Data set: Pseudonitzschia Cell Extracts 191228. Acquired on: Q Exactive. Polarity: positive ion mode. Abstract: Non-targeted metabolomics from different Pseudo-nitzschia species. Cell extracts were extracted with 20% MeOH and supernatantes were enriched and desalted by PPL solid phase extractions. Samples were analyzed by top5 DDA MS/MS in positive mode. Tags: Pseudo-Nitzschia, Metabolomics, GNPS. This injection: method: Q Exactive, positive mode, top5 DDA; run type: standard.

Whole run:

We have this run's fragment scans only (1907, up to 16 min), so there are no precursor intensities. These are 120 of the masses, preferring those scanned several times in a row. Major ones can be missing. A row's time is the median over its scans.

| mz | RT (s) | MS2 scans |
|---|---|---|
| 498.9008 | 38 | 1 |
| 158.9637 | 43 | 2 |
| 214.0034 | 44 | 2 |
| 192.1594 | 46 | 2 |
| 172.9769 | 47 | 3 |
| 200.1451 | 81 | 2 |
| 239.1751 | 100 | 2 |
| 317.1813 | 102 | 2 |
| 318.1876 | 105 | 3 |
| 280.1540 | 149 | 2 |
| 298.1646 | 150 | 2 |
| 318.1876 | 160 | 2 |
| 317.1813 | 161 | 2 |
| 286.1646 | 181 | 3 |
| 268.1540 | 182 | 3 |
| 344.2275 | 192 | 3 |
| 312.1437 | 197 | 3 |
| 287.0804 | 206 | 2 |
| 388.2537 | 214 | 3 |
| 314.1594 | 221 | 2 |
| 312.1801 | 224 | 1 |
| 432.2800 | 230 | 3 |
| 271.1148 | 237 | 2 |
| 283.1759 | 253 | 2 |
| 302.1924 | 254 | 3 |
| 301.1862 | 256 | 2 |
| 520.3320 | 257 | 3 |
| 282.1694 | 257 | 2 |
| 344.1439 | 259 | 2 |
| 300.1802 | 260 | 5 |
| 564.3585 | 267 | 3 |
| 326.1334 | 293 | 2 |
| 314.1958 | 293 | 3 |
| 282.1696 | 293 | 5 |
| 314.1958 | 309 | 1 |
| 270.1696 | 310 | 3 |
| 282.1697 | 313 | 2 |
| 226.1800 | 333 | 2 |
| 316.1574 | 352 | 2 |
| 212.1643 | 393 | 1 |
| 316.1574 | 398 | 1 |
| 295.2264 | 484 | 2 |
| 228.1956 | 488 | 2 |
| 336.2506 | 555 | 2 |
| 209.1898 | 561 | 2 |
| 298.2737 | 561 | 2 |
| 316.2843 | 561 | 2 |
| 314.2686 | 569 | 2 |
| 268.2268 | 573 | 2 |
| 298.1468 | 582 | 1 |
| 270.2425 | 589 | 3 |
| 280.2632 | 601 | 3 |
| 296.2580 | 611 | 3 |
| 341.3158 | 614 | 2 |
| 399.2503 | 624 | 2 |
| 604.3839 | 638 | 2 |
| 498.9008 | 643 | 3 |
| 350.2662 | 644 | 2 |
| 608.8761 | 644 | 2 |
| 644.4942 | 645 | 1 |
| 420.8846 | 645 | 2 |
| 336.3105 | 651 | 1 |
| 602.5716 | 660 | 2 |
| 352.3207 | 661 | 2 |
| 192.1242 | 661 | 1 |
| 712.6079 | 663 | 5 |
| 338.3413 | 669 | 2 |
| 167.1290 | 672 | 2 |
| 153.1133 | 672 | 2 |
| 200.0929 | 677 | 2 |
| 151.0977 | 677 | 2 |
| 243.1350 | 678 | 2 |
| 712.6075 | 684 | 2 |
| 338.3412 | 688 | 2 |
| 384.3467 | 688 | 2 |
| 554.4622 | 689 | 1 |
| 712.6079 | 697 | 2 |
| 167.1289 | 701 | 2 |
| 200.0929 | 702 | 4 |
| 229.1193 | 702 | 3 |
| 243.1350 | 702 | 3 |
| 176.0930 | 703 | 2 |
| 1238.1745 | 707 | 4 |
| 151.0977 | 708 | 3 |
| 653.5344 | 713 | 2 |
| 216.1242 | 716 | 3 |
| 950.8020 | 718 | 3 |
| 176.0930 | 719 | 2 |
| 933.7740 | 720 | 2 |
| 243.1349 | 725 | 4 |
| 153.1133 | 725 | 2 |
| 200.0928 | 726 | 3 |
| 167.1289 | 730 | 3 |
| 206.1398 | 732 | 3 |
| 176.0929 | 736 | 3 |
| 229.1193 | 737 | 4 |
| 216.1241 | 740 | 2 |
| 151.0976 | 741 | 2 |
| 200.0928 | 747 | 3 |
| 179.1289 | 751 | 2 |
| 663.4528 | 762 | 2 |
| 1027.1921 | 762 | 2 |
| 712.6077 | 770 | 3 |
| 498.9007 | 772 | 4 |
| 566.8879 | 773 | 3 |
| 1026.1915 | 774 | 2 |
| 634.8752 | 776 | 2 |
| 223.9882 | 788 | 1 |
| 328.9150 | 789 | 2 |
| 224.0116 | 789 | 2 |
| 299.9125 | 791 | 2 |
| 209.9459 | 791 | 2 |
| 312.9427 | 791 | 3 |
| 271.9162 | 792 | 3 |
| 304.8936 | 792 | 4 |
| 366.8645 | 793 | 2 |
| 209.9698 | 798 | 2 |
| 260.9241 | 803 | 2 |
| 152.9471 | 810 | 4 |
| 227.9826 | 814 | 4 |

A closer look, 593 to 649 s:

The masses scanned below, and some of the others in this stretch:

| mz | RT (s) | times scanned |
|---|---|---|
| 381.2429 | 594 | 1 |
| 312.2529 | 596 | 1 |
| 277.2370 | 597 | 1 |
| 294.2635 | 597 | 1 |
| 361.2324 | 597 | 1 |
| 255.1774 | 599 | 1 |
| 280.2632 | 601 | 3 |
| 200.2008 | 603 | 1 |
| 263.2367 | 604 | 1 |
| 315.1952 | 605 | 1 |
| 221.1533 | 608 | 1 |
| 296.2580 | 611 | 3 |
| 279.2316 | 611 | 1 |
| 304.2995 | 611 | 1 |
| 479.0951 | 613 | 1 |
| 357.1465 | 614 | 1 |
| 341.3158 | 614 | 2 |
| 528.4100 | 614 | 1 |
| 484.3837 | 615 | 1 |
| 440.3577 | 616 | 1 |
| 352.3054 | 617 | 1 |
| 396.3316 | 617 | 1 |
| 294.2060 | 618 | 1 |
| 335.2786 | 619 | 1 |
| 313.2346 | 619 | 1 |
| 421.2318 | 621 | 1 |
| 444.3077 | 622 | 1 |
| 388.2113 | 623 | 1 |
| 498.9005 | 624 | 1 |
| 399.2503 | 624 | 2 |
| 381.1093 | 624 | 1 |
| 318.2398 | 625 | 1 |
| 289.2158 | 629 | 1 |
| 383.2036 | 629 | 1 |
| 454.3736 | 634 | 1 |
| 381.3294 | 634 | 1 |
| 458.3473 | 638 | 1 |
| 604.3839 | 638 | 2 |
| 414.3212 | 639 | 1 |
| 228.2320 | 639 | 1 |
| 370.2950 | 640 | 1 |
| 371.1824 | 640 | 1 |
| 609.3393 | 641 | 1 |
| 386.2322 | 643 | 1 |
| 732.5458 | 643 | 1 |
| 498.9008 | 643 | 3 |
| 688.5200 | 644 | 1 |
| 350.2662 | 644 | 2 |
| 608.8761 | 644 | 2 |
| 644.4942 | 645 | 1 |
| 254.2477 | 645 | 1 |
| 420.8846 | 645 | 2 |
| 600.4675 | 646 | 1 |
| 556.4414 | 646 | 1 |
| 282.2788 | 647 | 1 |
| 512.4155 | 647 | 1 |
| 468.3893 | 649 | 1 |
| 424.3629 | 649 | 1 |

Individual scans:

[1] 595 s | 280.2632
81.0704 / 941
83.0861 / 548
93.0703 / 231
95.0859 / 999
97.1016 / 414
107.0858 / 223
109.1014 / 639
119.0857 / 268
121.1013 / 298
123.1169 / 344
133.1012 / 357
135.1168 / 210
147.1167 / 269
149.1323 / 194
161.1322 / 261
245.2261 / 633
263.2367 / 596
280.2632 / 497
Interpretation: Ion formula C18H34NO+; adduct and structure open. Likely class: Fatty Acyls.
Peak formulas, by exact mass:
  81.0704 = C6H9+ loss of C12H25NO
  83.0861 = C6H11+ loss of C12H23NO
  93.0703 = C7H9+ loss of C11H25NO
  95.0859 = C7H11+ loss of C11H23NO
  97.1016 = C7H13+ loss of C11H21NO
  107.0858 = C8H11+ loss of C10H23NO
  109.1014 = C8H13+ loss of C10H21NO
  119.0857 = C9H11+
  121.1013 = C9H13+ loss of C9H21NO
  123.1169 = C9H15+ loss of C9H19NO
  133.1012 = C10H13+
  135.1168 = C10H15+ loss of C8H19NO
  147.1167 = C11H15+
  149.1323 = C11H17+ loss of C7H17NO
  245.2261 = C18H29+ loss of H2O + NH3
  263.2367 = C18H31O+ loss of NH3
  280.2632 = C18H34NO+ precursor

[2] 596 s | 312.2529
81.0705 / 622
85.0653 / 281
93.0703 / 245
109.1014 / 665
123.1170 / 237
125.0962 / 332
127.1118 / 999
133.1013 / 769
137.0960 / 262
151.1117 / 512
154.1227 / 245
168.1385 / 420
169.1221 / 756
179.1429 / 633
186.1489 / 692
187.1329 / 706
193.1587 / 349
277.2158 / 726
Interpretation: Ion formula C18H34NO3+; adduct and structure open.
Peak formulas, by exact mass:
  81.0705 = C6H9+
  85.0653 = C5H9O+
  93.0703 = C7H9+
  109.1014 = C8H13+
  123.1170 = C9H15+ loss of C9H19NO3
  125.0962 = C8H13O+ loss of C10H21NO2
  127.1118 = C8H15O+ loss of C10H19NO2
  133.1013 = C10H13+
  137.0960 = C9H13O+ loss of C9H21NO2
  151.1117 = C10H15O+ loss of C8H19NO2
  154.1227 = C9H16NO+ loss of C9H18O2
  168.1385 = C10H18NO+ loss of C8H16O2
  169.1221 = C10H17O2+ loss of C8H17NO
  179.1429 = C12H19O+ loss of C6H15NO2
  186.1489 = C10H20NO2+ loss of C8H14O
  187.1329 = C10H19O3+ loss of C8H15N
  193.1587 = C13H21O+ loss of C5H13NO2

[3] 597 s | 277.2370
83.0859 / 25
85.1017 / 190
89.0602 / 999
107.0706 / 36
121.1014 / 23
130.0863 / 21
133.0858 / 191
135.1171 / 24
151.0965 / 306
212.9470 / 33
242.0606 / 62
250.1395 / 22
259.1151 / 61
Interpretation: Likely 2-[2-(2-nonoxyethoxy)ethoxy]ethanol, CCCCCCCCCOCCOCCOCCO (C15H32O4, [M+H]+).
Peak formulas, by exact mass:
  85.1017 = C6H13+ (*CCCCCC)
  151.0965 = C6H15O4+ (*OCCOCCOCCO)
Ranked candidates for C15H32O4 [M+H]+:
  2-[2-(2-nonoxyethoxy)ethoxy]ethanol, CCCCCCCCCOCCOCCOCCO (73%)
  2-[2-[2-(2-methyloctoxy)ethoxy]ethoxy]ethanol, CCCCCCC(C)COCCOCCOCCO (3%)
  other (24%)

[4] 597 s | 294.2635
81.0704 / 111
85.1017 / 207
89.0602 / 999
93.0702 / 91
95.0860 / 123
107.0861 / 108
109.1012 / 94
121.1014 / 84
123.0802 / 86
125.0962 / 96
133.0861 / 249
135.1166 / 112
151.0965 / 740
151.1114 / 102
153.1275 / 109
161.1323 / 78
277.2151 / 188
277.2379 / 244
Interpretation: Elutes with scan 3, and the two masses fit one molecule, C15H32O4, as [M+H]+ there and [M+NH4]+ here. [M+NH4]+ of C15H32O4; a weak lead is 2-[2-(2-nonoxyethoxy)ethoxy]ethanol, CCCCCCCCCOCCOCCOCCO or something close to it.
Peak formulas, by exact mass:
  81.0704 = C6H9+
  85.1017 = C6H13+
  93.0702 = C7H9+
  95.0860 = C7H11+
  107.0861 = C8H11+
  109.1012 = C8H13+
  121.1014 = C9H13+
  123.0802 = C8H11O+
  125.0962 = C8H13O+
  135.1166 = C10H15+
  151.0965 = C6H15O4+ loss of C9H21N
  151.1114 = C10H15O+
  153.1275 = C10H17O+
  161.1323 = C12H17+
  277.2379 = C15H33O4+ loss of NH3
Ranked candidates for C15H32O4 [M+NH4]+:
  2-[2-(2-nonoxyethoxy)ethoxy]ethanol, CCCCCCCCCOCCOCCOCCO (45%)
  2-[2-[2-(7-methyloctoxy)ethoxy]ethoxy]ethanol, CC(C)CCCCCCOCCOCCOCCO (4%)
  other (51%)

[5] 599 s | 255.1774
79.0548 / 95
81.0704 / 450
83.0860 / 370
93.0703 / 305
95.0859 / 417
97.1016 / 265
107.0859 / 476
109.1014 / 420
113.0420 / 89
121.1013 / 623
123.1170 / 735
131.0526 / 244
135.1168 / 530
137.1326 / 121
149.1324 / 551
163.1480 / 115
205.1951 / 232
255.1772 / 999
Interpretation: Ion formula probably C15H27OS+.
Peak formulas, by exact mass:
  79.0548 = C6H7+ loss of C9H20OS
  81.0704 = C6H9+ loss of C9H18OS
  83.0860 = C6H11+ loss of C9H16OS
  93.0703 = C7H9+ loss of C8H18OS
  95.0859 = C7H11+ loss of C8H16OS
  97.1016 = C7H13+ loss of C8H14OS
  107.0859 = C8H11+ loss of C7H16OS
  109.1014 = C8H13+ loss of C7H14OS
  113.0420 = C6H9S+ loss of C9H18O
  121.1013 = C9H13+ loss of C6H14OS
  123.1170 = C9H15+ loss of C6H12OS
  131.0526 = C6H11OS+ loss of C9H16
  135.1168 = C10H15+ loss of C5H12OS
  137.1326 = C10H17+ loss of C5H10OS
  149.1324 = C11H17+ loss of C4H10OS
  163.1480 = C12H19+ loss of C3H8OS
  205.1951 = C15H25+ loss of H2OS
  255.1772 = C15H27OS+ precursor

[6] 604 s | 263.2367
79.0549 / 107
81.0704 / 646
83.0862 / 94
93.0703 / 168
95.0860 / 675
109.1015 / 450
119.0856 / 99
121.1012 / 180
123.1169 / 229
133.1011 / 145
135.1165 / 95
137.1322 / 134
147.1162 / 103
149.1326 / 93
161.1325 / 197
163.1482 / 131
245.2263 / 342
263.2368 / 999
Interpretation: Ion formula C18H31O+; adduct and structure open. Likely class: Fatty Acyls.
Peak formulas, by exact mass:
  79.0549 = C6H7+ loss of C12H24O
  81.0704 = C6H9+ loss of C12H22O
  83.0862 = C6H11+ loss of C12H20O
  93.0703 = C7H9+ loss of C11H22O
  95.0860 = C7H11+ loss of C11H20O
  109.1015 = C8H13+ loss of C10H18O
  119.0856 = C9H11+ loss of C9H20O
  121.1012 = C9H13+ loss of C9H18O
  123.1169 = C9H15+ loss of C9H16O
  133.1011 = C10H13+ loss of C8H18O
  135.1165 = C10H15+ loss of C8H16O
  137.1322 = C10H17+ loss of C8H14O
  147.1162 = C11H15+ loss of C7H16O
  149.1326 = C11H17+ loss of C7H14O
  161.1325 = C12H17+ loss of C6H14O
  163.1482 = C12H19+ loss of C6H12O
  245.2263 = C18H29+ loss of H2O
  263.2368 = C18H31O+ precursor

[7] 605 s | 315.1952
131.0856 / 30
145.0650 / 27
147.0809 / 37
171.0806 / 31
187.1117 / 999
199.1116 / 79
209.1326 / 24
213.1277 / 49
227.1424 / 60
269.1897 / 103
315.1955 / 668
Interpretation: Neutral formula C20H26O3 ([M+H]+); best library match 1,4a-dimethyl-9-oxo-7-propan-2-yl-3,4,10,10a-tetrahydro-2H-phenanthrene-1-carboxylic acid, SMILES CC(C)c1ccc2c(c1)C(=O)CC1C(C)(C(=O)O)CCCC21C.
Peak formulas, by exact mass:
  131.0856 = C10H11+ loss of C10H16O3
  145.0650 = C10H9O+ loss of C10H18O2
  147.0809 = C10H11O+ loss of C10H16O2
  171.0806 = C12H11O+ loss of C8H16O2
  187.1117 = C13H15O+ loss of C7H12O2
  199.1116 = C14H15O+ loss of C6H12O2
  209.1326 = C16H17+ loss of C4H10O3
  213.1277 = C15H17O+ loss of C5H10O2
  269.1897 = C19H25O+ loss of CH2O2
  315.1955 = C20H27O3+ precursor

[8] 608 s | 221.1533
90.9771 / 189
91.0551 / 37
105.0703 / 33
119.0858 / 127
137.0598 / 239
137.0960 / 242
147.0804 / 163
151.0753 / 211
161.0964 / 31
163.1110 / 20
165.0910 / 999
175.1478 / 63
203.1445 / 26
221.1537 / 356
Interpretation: Ion formula C14H21O2+; adduct and structure open.
Peak formulas, by exact mass:
  119.0858 = C9H11+ loss of C5H10O2
  137.0598 = C8H9O2+ loss of C6H12
  137.0960 = C9H13O+ loss of C5H8O
  147.0804 = C10H11O+ loss of C4H10O
  151.0753 = C9H11O2+ loss of C5H10
  165.0910 = C10H13O2+ loss of C4H8
  175.1478 = C13H19+ loss of CH2O2
  221.1537 = C14H21O2+ precursor

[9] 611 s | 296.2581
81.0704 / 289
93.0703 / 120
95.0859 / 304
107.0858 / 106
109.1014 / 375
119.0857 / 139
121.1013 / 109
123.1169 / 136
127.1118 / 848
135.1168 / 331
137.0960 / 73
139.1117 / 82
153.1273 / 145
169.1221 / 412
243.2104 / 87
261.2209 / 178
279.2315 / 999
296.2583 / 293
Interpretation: Ion formula C18H34NO2+; adduct and structure open.
Peak formulas, by exact mass:
  81.0704 = C6H9+
  93.0703 = C7H9+
  95.0859 = C7H11+
  107.0858 = C8H11+ loss of C10H23NO2
  109.1014 = C8H13+ loss of C10H21NO2
  119.0857 = C9H11+
  121.1013 = C9H13+ loss of C9H21NO2
  123.1169 = C9H15+ loss of C9H19NO2
  127.1118 = C8H15O+ loss of C10H19NO
  135.1168 = C10H15+ loss of C8H19NO2
  137.0960 = C9H13O+ loss of C9H21NO
  139.1117 = C9H15O+ loss of C9H19NO
  153.1273 = C10H17O+ loss of C8H17NO
  169.1221 = C10H17O2+ loss of C8H17N
  243.2104 = C18H27+ loss of 2 H2O + NH3
  261.2209 = C18H29O+ loss of H2O + NH3
  279.2315 = C18H31O2+ loss of NH3
  296.2583 = C18H34NO2+ precursor

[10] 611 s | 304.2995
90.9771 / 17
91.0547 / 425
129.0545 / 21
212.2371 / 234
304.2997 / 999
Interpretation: Ion formula C21H38N+; adduct and structure open.
Peak formulas, by exact mass:
  91.0547 = C7H7+
  212.2371 = C14H30N+ loss of C7H8
  304.2997 = C21H38N+ precursor

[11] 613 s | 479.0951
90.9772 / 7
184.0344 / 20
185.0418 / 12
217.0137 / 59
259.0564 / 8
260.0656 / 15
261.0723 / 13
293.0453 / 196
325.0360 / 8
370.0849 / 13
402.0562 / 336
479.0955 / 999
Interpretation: Likely formula C30H23S3 ([M]+, ion C30H23S3+).
Peak formulas, by exact mass:
  217.0137 = C12H9S2+
  293.0453 = C18H13S2+ loss of C12H10S
  402.0562 = C24H18S3+•
  479.0955 = C30H23S3+ precursor
Ranked candidates for C30H23S3 [M]+:
  phenyl-bis(4-phenylsulfanylphenyl)sulfanium, c1ccc(Sc2ccc([S+](c3ccccc3)c3ccc(Sc4ccccc4)cc3)cc2)cc1 (45%)
  c1ccc(Sc2ccc(Sc3ccc([S+](c4ccccc4)c4ccccc4)cc3)cc2)cc1 (9%)
  other (46%)

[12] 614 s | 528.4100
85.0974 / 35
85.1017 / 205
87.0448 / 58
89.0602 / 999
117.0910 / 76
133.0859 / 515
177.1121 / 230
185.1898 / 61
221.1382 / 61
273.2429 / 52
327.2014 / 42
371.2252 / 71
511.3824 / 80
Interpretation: Likely formula C26H54O9 ([M+NH4]+, ion C26H58NO9+).
Peak formulas, by exact mass:
  85.1017 = C6H13+
  87.0448 = C4H7O2+
  89.0602 = C4H9O2+
  117.0910 = C6H13O2+
  133.0859 = C6H13O3+
  177.1121 = C8H17O4+
  185.1898 = C12H25O+
  221.1382 = C10H21O5+
  273.2429 = C16H33O3+
  327.2014 = C14H31O8+
Ranked candidates for C26H54O9 [M+NH4]+:
  CCCCCCCCCCOCCOCCOCCOCCOCCOCCOCCOCCO (47%)
  CC(C)CCCCCCCOCCOCCOCCOCCOCCOCCOCCOCCO (8%)
  CCCCCC(CCC)COCCOCCOCCOCCOCCOCCOCCOCCO (4%)
  other (41%)

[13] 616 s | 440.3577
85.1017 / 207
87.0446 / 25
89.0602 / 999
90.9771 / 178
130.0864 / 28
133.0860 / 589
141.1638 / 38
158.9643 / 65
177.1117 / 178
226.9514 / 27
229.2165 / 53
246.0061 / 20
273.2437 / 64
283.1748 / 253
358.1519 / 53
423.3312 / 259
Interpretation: Likely formula C22H46O7 ([M+NH4]+, ion C22H50NO7+). Likely class: Organooxygen compounds.
Peak formulas, by exact mass:
  85.1017 = C6H13+
  89.0602 = C4H9O2+
  133.0860 = C6H13O3+
  177.1117 = C8H17O4+
  229.2165 = C14H29O2+
  283.1748 = C12H27O7+ loss of C10H23N
  423.3312 = C22H47O7+ loss of NH3
Ranked candidates for C22H46O7 [M+NH4]+:
  CCCCCCCCCCOCCOCCOCCOCCOCCOCCO (45%)
  CC(C)CCCCCCCOCCOCCOCCOCCOCCOCCO (6%)
  other (49%)

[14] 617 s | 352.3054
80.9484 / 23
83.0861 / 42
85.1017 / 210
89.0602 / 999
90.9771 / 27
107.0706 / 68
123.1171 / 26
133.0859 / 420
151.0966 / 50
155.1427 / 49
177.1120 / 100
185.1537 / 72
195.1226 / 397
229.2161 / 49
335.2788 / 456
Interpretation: Likely formula C18H38O5 ([M+NH4]+, ion C18H42NO5+).
Peak formulas, by exact mass:
  83.0861 = C6H11+
  85.1017 = C6H13+
  107.0706 = C4H11O3+
  151.0966 = C6H15O4+
  155.1427 = C10H19O+
  185.1537 = C11H21O2+
  195.1226 = C8H19O5+ loss of C10H23N
Ranked candidates for C18H38O5 [M+NH4]+:
  2-[2-[2-(2-decoxyethoxy)ethoxy]ethoxy]ethanol, CCCCCCCCCCOCCOCCOCCOCCO (37%)
  2-[2-[2-[2-(8-methylnonoxy)ethoxy]ethoxy]ethoxy]ethanol, CC(C)CCCCCCCOCCOCCOCCOCCO (5%)
  other (58%)

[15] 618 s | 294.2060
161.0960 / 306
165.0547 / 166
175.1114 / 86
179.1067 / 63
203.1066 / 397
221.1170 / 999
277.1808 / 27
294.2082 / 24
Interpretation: Ion formula C17H28NO3+; adduct and structure open.
Peak formulas, by exact mass:
  161.0960 = C11H13O+ loss of C6H15NO2
  165.0547 = C9H9O3+ loss of C8H19N
  175.1114 = C12H15O+ loss of C5H13NO2
  179.1067 = C11H15O2+ loss of C6H13NO
  221.1170 = C13H17O3+ loss of C4H11N
  294.2082 = C17H28NO3+ precursor

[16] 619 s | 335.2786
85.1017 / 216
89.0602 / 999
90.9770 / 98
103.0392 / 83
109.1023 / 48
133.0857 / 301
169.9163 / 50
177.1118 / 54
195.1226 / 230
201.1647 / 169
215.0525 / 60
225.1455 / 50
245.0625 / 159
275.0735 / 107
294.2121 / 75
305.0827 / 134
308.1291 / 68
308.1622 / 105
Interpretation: Appears at about the same time as scan 14, and the two masses fit one molecule, C18H38O5, as [M+NH4]+ there and [M+H]+ here. So this ion is probably C18H39O5+.
Peak formulas, by exact mass:
  85.1017 = C6H13+
  103.0392 = C4H7O3+
  109.1023 = C8H13+
  195.1226 = C8H19O5+ loss of C10H20
Ranked candidates for C18H38O5 [M+H]+:
  2-[2-[2-(2-decoxyethoxy)ethoxy]ethoxy]ethanol, CCCCCCCCCCOCCOCCOCCOCCO (45%)
  2-[2-[2-[2-(3-methylnonoxy)ethoxy]ethoxy]ethoxy]ethanol, CCCCCCC(C)CCOCCOCCOCCOCCO (4%)
  other (51%)

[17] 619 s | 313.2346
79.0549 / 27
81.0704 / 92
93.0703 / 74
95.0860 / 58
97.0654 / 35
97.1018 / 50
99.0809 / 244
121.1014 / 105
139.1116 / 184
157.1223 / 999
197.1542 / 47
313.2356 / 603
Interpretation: Ion formula C16H34NaO4+; adduct and structure open. Likely class: Organooxygen compounds. This ion alone may not settle the call.
Peak formulas, by exact mass:
  81.0704 = C6H9+
  93.0703 = C7H9+
  95.0860 = C7H11+
  97.1018 = C7H13+
  99.0809 = C6H11O+
  121.1014 = C9H13+
  139.1116 = C9H15O+
  157.1223 = C9H17O2+
  313.2356 = C16H34NaO4+ precursor

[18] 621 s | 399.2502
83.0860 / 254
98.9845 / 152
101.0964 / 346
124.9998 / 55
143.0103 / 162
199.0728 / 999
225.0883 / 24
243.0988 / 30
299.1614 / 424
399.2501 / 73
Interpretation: Ion formula C18H40O7P+; adduct and structure open.
Peak formulas, by exact mass:
  83.0860 = C6H11+
  98.9845 = H4O4P+
  101.0964 = C6H13O+
  124.9998 = C2H6O4P+
  143.0103 = C2H8O5P+
  199.0728 = C6H16O5P+
  399.2501 = C18H40O7P+ precursor

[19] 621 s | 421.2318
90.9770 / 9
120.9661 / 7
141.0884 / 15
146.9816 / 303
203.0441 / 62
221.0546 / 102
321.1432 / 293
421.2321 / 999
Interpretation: Likely formula C18H39O7P ([M+Na]+, ion C18H39NaO7P+). Likely class: Organic phosphoric acids and derivatives.
Peak formulas, by exact mass:
  141.0884 = C6H14NaO2+
  146.9816 = C2H5NaO4P+
  203.0441 = C6H13NaO4P+
  221.0546 = C6H15NaO5P+
  421.2321 = C18H39NaO7P+ precursor
Ranked candidates for C18H39O7P [M+Na]+:
  Tri(butoxyethyl)phosphate, CCCCOCCOP(=O)(OCCOCCCC)OCCOCCCC (17%)
  other (83%)

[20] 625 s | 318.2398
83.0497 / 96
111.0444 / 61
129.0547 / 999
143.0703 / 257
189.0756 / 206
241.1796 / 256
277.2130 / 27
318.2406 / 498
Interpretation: Ion formula probably C18H33NNaO2+. This ion alone may not settle the call.
Peak formulas, by exact mass:
  83.0497 = C5H7O+
  111.0444 = C6H7O2+
  318.2406 = C18H33NNaO2+ precursor

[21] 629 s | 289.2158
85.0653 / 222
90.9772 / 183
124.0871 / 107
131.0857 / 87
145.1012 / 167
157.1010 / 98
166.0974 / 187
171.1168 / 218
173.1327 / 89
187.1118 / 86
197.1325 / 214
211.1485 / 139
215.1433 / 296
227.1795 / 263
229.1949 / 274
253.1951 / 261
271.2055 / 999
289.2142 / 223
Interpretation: Ion formula C19H29O2+; adduct and structure open.
Peak formulas, by exact mass:
  85.0653 = C5H9O+
  131.0857 = C10H11+ loss of C9H18O2
  145.1012 = C11H13+ loss of C8H16O2
  157.1010 = C12H13+ loss of C7H16O2
  171.1168 = C13H15+ loss of C6H14O2
  173.1327 = C13H17+ loss of C6H12O2
  187.1118 = C13H15O+ loss of C6H14O
  211.1485 = C16H19+
  215.1433 = C15H19O+ loss of C4H10O
  227.1795 = C17H23+ loss of C2H6O2
  229.1949 = C17H25+ loss of C2H4O2
  253.1951 = C19H25+ loss of 2 H2O
  271.2055 = C19H27O+ loss of H2O
  289.2142 = C19H29O2+ precursor

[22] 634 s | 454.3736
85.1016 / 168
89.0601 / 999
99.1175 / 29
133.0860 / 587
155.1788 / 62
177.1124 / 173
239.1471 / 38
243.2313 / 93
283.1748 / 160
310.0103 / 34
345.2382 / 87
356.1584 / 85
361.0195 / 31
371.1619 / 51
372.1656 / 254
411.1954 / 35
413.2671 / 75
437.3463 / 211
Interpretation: [M+NH4]+ of C23H48O7; a weak lead is CCCCCCCCCCCOCCOCCOCCOCCOCCOCCO or something close to it. Likely class: Organooxygen compounds.
Peak formulas, by exact mass:
  85.1016 = C6H13+
  89.0601 = C4H9O2+
  133.0860 = C6H13O3+
  155.1788 = C11H23+
  177.1124 = C8H17O4+
  283.1748 = C12H27O7+ loss of C11H25N

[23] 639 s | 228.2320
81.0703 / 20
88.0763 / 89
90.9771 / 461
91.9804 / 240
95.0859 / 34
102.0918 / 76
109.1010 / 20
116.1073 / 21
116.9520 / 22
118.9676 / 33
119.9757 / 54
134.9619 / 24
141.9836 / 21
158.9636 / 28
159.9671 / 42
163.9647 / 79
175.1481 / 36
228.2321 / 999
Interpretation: Ion formula C14H30NO+; adduct and structure open. A better scan would help confirm this.

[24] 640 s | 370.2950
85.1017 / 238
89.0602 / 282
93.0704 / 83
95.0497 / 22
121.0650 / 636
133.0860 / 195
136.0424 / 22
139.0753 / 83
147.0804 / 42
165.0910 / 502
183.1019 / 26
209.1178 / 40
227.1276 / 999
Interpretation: Likely formula C21H36O4 ([M+NH4]+, ion C21H40NO4+). Likely class: Phenol ethers.
Peak formulas, by exact mass:
  85.1017 = C6H13+
  93.0704 = C7H9+
  121.0650 = C8H9O+
  139.0753 = C8H11O2+
  147.0804 = C10H11O+
  165.0910 = C10H13O2+
  227.1276 = C12H19O4+ loss of C9H21N
Ranked candidates for C21H36O4 [M+NH4]+:
  CCCCCCC(C)(C)c1ccc(OCCOCCOCCO)cc1 (29%)
  other (71%)

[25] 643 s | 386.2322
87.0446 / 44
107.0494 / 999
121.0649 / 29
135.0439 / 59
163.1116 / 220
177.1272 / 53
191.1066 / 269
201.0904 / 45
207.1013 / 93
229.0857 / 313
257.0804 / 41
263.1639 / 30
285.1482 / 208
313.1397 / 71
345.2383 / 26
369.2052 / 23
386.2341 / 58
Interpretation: Likely formula C23H28O4 ([M+NH4]+, ion C23H32NO4+).
Peak formulas, by exact mass:
  87.0446 = C4H7O2+
  107.0494 = C7H7O+
  135.0439 = C8H7O2+
  163.1116 = C11H15O+
  177.1272 = C12H17O+
  191.1066 = C12H15O2+ loss of C11H17NO2
  207.1013 = C12H15O3+ loss of C11H17NO
  229.0857 = C14H13O3+ loss of C9H19NO
  257.0804 = C15H13O4+ loss of C8H19N
  285.1482 = C18H21O3+ loss of C5H11NO
  386.2341 = C23H32NO4+ precursor
Ranked candidates for C23H28O4 [M+NH4]+:
  CC(C)(C)c1cc(C=O)cc(Cc2cc(C=O)cc(C(C)(C)C)c2O)c1O (12%)
  CC(C)(C)c1cc(Cc2ccc(OC=O)c(C(C)(C)C)c2)ccc1OC=O (in silico) (3%)
  other (85%)

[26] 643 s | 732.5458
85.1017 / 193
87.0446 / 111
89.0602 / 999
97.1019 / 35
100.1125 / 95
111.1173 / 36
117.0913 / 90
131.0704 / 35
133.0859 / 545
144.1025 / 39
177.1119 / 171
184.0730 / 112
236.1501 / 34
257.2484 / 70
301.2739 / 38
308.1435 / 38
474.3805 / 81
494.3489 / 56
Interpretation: [M+NH4]+ of C36H74O13; a weak lead is CCCCCCCCCCCCOCCOCCOCCOCCOCCOCCOCCOCCOCCOCCOCCOCCO or something close to it. Likely class: Organooxygen compounds.
Peak formulas, by exact mass:
  85.1017 = C6H13+
  87.0446 = C4H7O2+
  89.0602 = C4H9O2+
  117.0913 = C6H13O2+
  133.0859 = C6H13O3+
  177.1119 = C8H17O4+
  257.2484 = C16H33O2+

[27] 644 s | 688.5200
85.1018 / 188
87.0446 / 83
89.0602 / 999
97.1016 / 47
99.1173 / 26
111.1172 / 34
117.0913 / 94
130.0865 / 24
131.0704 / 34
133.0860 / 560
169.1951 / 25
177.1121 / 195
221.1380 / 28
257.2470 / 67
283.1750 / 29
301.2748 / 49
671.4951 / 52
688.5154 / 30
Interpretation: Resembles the [M+NH4]+ spectrum of Polidocanol (CCCCCCCCCCCCOCCOCCOCCOCCOCCOCCOCCOCCOCCO, m/z 600.4681); the precursor differs by +C4H8O2. Likely C34H70O12, observed as [M+NH4]+. Treat the relationship as a lead only.
Peak formulas, by exact mass:
  85.1018 = C6H13+
  87.0446 = C4H7O2+
  89.0602 = C4H9O2+
  97.1016 = C7H13+
  99.1173 = C7H15+
  111.1172 = C8H15+
  117.0913 = C6H13O2+
  131.0704 = C6H11O3+
  133.0860 = C6H13O3+
  169.1951 = C12H25+
  177.1121 = C8H17O4+
  221.1380 = C10H21O5+
  283.1750 = C12H27O7+
  301.2748 = C18H37O3+
  671.4951 = C34H71O12+ loss of NH3
  688.5154 = C34H74NO12+ precursor

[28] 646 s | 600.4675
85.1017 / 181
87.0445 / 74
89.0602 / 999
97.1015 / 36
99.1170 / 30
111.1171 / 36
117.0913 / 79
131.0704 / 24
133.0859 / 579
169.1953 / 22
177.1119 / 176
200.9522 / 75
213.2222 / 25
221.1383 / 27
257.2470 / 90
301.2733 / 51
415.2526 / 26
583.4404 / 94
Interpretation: Likely formula C30H62O10 ([M+NH4]+, ion C30H66NO10+).
Peak formulas, by exact mass:
  85.1017 = C6H13+
  87.0445 = C4H7O2+
  89.0602 = C4H9O2+
  117.0913 = C6H13O2+
  133.0859 = C6H13O3+
  177.1119 = C8H17O4+
Ranked candidates for C30H62O10 [M+NH4]+:
  CCCCCCCCCCOCC(C)OCC(C)OCCOCCOCCOCCOCCOCCOCCO (51%)
  Polidocanol, CCCCCCCCCCCCOCCOCCOCCOCCOCCOCCOCCOCCOCCO (3%)
  other (46%)

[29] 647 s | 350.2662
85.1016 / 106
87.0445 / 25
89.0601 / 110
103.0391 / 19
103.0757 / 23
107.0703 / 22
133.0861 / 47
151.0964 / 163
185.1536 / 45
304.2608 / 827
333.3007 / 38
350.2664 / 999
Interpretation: Ion formula C19H37NNaO3+; adduct and structure open. This ion alone may not settle the call.
Peak formulas, by exact mass:
  85.1016 = C6H13+
  185.1536 = C11H21O2+ loss of C8H16NNaO
  304.2608 = C18H35NNaO+ loss of CH2O2
  350.2664 = C19H37NNaO3+ precursor

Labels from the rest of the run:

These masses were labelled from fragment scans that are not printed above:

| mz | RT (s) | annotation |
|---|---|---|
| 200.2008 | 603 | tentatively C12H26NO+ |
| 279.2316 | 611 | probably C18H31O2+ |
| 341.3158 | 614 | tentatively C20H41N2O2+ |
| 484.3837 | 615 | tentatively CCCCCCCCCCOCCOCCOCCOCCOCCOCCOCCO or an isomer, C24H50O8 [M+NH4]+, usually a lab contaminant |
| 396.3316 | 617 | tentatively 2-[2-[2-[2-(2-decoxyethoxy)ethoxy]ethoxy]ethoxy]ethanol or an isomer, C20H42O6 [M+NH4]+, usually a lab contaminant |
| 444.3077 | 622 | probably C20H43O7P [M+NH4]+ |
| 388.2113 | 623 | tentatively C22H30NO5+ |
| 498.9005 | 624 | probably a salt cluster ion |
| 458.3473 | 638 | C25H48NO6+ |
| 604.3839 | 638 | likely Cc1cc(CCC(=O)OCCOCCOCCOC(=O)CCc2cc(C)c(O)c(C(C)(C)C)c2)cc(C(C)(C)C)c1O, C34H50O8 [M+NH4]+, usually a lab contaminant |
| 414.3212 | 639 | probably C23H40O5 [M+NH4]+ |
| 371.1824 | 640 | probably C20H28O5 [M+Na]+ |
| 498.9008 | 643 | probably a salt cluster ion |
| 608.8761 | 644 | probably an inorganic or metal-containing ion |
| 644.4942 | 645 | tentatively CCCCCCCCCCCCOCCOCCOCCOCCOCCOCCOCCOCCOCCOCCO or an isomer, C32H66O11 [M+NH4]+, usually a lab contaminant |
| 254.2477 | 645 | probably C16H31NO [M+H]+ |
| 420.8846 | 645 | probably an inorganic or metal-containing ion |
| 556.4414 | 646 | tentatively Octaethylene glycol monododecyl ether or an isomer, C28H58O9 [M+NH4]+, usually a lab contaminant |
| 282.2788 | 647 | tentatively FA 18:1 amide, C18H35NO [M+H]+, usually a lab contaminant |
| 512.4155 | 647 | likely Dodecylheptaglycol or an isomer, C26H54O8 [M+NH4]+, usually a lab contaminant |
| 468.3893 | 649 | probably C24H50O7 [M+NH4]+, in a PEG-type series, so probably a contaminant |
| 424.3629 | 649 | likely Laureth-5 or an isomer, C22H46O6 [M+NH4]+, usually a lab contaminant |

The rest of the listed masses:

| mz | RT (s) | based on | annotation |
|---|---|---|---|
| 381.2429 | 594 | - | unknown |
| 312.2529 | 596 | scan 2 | C18H34NO3+ |
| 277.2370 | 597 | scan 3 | likely 2-[2-(2-nonoxyethoxy)ethoxy]ethanol, C15H32O4 [M+H]+, usually a lab contaminant |
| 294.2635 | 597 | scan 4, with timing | probably [M+NH4]+ of the molecule that gives 277.2370 (likely 2-[2-(2-nonoxyethoxy)ethoxy]ethanol), usually a lab contaminant |
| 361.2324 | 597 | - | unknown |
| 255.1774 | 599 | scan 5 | tentatively C15H27OS+ |
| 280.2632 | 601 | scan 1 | C18H34NO+ |
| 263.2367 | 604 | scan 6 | C18H31O+ |
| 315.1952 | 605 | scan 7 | putatively 1,4a-dimethyl-9-oxo-7-propan-2-yl-3,4,10,10a-tetrahydro-2H-phenanthrene-1-carboxylic acid, C20H26O3 [M+H]+ |
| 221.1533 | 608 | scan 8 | C14H21O2+ |
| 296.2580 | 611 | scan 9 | C18H34NO2+ |
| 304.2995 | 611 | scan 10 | C21H38N+ |
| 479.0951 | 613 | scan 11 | probably C30H23S3 [M]+ |
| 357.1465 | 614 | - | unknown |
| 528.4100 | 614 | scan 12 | probably C26H54O9 [M+NH4]+, in a PEG-type series, so probably a contaminant |
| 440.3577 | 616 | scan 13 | probably C22H46O7 [M+NH4]+, in a PEG-type series, so probably a contaminant |
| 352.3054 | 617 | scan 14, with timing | probably [M+NH4]+ of the molecule that gives 335.2786 (C18H38O5) |
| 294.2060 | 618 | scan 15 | C17H28NO3+ |
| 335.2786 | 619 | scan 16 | probably C18H38O5 [M+H]+ |
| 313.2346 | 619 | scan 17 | probably C16H34NaO4+ |
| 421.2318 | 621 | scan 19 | probably C18H39O7P [M+Na]+ |
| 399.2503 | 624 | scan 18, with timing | probably [M+H]+ of the molecule that gives 421.2318 (C18H39O7P) |
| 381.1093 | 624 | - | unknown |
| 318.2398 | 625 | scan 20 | tentatively C18H33NNaO2+ |
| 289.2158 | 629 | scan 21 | C19H29O2+ |
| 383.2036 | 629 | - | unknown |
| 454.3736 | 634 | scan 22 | tentatively CCCCCCCCCCCOCCOCCOCCOCCOCCOCCO or an isomer, C23H48O7 [M+NH4]+, usually a lab contaminant |
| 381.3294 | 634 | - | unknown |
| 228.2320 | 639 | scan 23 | probably C14H30NO+ |
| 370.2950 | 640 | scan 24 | probably C21H36O4 [M+NH4]+ |
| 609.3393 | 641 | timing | probably [M+Na]+ of the molecule that gives 604.3839 (C34H50O8), usually a lab contaminant |
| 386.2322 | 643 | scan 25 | probably C23H28O4 [M+NH4]+ |
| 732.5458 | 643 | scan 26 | tentatively CCCCCCCCCCCCOCCOCCOCCOCCOCCOCCOCCOCCOCCOCCOCCOCCO or an isomer, C36H74O13 [M+NH4]+, usually a lab contaminant |
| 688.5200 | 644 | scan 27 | probably C34H70O12 [M+NH4]+, in a PEG-type series, so probably a contaminant |
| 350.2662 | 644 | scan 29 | probably C19H37NNaO3+ |
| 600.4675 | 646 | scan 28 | probably C30H62O10 [M+NH4]+, in a PEG-type series, so probably a contaminant |

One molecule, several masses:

- At 597 s, 2 masses probably come from one molecule, likely 2-[2-(2-nonoxyethoxy)ethoxy]ethanol (C15H32O4), usually a lab contaminant: 277.2370 [M+H]+ and 294.2635 [M+NH4]+.
- At 619 s, 2 masses probably come from one molecule, C18H38O5: 335.2786 [M+H]+ and 352.3054 [M+NH4]+.
- At 621 s, 2 masses probably come from one molecule, C18H39O7P: 421.2318 [M+Na]+ and 399.2503 [M+H]+.
- At 638 s, 2 masses probably come from one molecule, likely Cc1cc(CCC(=O)OCCOCCOCCOC(=O)CCc2cc(C)c(O)c(C(C)(C)C)c2)cc(C(C)(C)C)c1O (C34H50O8), usually a lab contaminant: 604.3839 [M+NH4]+ and 609.3393 [M+Na]+.